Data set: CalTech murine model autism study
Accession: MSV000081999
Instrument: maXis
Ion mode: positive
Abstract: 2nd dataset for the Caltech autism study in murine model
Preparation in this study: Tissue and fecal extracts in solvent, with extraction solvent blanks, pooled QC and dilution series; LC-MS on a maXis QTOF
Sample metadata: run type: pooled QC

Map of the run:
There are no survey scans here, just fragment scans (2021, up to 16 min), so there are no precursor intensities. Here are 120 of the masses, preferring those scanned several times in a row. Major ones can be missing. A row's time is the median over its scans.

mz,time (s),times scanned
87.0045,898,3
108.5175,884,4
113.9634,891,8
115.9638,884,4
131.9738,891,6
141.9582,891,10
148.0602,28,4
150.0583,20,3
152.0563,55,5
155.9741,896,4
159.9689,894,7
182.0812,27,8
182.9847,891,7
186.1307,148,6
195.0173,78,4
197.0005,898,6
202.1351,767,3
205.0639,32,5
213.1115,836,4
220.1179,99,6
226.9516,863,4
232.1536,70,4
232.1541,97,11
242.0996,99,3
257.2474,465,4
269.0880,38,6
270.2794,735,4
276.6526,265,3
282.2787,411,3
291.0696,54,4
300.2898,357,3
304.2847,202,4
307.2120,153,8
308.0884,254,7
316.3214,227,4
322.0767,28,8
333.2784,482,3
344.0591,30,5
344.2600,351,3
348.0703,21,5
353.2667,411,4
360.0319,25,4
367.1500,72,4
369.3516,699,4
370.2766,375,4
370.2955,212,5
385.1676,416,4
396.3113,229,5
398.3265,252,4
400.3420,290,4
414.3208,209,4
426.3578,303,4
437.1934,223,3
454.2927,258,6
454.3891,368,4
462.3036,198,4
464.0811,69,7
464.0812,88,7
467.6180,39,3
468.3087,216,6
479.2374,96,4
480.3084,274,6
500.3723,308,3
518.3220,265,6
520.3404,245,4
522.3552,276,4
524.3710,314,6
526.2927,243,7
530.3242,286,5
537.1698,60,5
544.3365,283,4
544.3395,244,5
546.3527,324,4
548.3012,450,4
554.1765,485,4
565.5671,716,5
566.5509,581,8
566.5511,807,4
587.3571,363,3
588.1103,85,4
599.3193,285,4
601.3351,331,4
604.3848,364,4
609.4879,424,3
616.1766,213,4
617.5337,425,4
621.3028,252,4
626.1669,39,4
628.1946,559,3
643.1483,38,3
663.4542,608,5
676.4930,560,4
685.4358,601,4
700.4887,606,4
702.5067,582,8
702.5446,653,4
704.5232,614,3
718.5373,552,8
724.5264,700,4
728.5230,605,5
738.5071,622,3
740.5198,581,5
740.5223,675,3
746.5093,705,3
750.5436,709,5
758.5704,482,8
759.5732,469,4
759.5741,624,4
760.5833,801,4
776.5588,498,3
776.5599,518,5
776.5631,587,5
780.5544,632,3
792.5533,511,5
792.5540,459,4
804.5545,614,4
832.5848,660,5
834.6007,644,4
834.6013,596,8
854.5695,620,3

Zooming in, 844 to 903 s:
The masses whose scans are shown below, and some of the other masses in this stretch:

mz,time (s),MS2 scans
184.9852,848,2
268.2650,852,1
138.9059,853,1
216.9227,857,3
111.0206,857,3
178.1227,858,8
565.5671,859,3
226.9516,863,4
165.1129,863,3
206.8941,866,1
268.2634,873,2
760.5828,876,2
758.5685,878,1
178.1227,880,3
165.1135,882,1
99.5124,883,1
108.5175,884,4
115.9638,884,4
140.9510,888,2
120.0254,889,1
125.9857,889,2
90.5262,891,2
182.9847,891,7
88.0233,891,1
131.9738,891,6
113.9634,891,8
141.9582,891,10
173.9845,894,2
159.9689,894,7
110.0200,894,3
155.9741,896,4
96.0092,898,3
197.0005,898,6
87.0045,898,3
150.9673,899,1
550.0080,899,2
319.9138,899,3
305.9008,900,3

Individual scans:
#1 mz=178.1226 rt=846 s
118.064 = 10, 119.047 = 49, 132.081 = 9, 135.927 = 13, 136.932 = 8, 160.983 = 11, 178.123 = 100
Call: Likely formula C11H15NO ([M+H]+, ion C11H16NO+).

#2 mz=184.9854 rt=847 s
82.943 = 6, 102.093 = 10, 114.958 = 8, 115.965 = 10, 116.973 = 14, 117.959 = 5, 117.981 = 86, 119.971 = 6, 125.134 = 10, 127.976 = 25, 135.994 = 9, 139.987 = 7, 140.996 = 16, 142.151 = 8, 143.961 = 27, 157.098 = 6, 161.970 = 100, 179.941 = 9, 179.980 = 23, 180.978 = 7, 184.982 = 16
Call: Likely inorganic or metal-containing ion.

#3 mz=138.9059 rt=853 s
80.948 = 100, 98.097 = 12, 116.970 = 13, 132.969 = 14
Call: Likely inorganic or metal-containing ion.

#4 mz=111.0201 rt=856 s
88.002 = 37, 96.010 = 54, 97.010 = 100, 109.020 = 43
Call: Ion formula probably C2H8O3P+. This scan alone may not settle the call.

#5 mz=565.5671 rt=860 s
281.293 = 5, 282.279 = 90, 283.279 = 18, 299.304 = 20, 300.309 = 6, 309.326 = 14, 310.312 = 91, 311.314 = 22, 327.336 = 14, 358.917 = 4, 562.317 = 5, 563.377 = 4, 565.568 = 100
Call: The ion is C36H73N2O2+. This scan alone may not settle the call.

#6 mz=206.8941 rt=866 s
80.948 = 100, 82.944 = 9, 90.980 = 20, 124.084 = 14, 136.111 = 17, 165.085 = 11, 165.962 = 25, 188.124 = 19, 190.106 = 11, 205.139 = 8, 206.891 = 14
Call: Likely inorganic or metal-containing ion. This scan alone may not settle the call.

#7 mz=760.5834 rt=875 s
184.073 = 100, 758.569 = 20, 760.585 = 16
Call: PC 34:1, C42H82NO8P, [M+H]+; phosphatidylcholine by its class-specific fragments. Only the total of carbons and double bonds is known.
Annotated peaks:
  184.073: C5H15NO4P+
  760.585: precursor

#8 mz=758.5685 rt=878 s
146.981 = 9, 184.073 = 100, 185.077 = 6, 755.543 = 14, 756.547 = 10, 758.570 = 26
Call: Likely formula C42H80NO8P ([M+H]+, ion C42H81NO8P+). Likely class: Glycerophospholipids. This scan alone may not settle the call.
Annotated peaks:
  184.073: C5H15NO4P+
  758.570: precursor

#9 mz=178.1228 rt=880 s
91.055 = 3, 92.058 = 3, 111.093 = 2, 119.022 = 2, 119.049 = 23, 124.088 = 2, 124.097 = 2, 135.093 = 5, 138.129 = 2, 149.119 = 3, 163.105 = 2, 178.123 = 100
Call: Likely formula C11H15NO ([M+H]+, ion C11H16NO+).
Annotated peaks:
  119.049: C8H7O+ loss of C3H9N
  149.119: C10H15N+•
  178.123: precursor

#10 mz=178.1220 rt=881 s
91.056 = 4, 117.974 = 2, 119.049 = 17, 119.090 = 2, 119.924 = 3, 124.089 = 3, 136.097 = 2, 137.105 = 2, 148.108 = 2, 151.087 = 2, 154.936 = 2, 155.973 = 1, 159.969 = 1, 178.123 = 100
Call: Ion formula probably C11H16NO+.
Annotated peaks:
  119.049: C8H7O+ loss of C3H9N
  178.123: precursor

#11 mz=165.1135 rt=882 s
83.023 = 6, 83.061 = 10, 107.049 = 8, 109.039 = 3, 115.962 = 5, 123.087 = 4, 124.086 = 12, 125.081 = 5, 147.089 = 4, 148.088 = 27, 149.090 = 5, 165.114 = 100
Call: The ion is C8H13N4+. This scan alone may not settle the call.

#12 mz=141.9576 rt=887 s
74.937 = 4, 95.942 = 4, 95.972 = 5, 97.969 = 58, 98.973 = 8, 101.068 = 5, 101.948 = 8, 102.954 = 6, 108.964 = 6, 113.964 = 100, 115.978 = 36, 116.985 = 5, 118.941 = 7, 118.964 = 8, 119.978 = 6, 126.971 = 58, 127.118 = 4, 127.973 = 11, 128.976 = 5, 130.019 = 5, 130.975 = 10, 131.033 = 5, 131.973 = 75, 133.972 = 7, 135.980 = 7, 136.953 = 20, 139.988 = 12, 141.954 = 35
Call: Likely inorganic or metal-containing ion.

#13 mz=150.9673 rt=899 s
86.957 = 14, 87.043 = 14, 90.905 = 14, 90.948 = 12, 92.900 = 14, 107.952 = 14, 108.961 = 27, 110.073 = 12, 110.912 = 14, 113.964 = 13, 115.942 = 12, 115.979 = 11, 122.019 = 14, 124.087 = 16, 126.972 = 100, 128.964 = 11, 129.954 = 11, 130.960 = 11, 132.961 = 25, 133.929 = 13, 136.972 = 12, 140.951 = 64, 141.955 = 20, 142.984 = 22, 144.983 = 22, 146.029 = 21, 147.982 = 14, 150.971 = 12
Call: Likely inorganic or metal-containing ion.

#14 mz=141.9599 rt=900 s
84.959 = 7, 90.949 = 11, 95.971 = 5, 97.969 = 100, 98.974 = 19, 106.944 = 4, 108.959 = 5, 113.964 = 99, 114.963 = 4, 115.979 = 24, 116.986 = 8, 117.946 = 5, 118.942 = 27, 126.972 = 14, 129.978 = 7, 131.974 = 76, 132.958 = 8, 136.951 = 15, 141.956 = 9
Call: Likely inorganic or metal-containing ion.

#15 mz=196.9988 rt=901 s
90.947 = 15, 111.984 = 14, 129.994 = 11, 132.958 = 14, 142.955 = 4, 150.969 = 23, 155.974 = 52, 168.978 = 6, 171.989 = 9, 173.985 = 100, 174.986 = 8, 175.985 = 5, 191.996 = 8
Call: Likely inorganic or metal-containing ion.

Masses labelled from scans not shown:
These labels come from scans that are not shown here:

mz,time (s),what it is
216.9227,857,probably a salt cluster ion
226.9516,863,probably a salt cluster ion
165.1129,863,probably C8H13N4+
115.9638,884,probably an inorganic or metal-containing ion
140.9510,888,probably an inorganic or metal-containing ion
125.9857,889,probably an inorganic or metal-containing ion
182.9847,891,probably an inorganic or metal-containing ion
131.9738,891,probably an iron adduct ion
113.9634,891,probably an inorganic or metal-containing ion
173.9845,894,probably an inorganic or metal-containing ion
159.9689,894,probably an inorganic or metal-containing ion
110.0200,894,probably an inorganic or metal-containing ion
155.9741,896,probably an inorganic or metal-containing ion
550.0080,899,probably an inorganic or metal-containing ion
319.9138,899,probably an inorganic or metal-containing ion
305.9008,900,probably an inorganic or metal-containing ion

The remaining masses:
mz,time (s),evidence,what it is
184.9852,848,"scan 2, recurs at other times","probably an inorganic or metal-containing ion (perhaps background, or a peak's tail)"
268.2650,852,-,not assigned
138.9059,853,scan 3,probably an inorganic or metal-containing ion
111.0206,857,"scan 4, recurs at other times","tentatively C2H8O3P+ (perhaps background, or a peak's tail)"
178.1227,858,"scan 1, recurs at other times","probably C11H15NO [M+H]+ (perhaps background, or a peak's tail)"
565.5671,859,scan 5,probably C36H73N2O2+
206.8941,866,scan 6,probably an inorganic or metal-containing ion
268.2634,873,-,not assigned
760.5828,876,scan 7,"PC 34:1, C42H82NO8P [M+H]+"
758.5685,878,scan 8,probably C42H80NO8P [M+H]+
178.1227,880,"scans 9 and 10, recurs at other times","probably C11H15NO [M+H]+ (perhaps background, or a peak's tail)"
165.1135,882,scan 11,probably C8H13N4+
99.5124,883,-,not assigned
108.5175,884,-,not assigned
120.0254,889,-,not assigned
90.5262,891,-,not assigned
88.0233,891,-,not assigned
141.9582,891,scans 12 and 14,probably an inorganic or metal-containing ion
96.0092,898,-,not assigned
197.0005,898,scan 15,probably an inorganic or metal-containing ion
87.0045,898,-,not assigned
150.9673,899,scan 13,probably an inorganic or metal-containing ion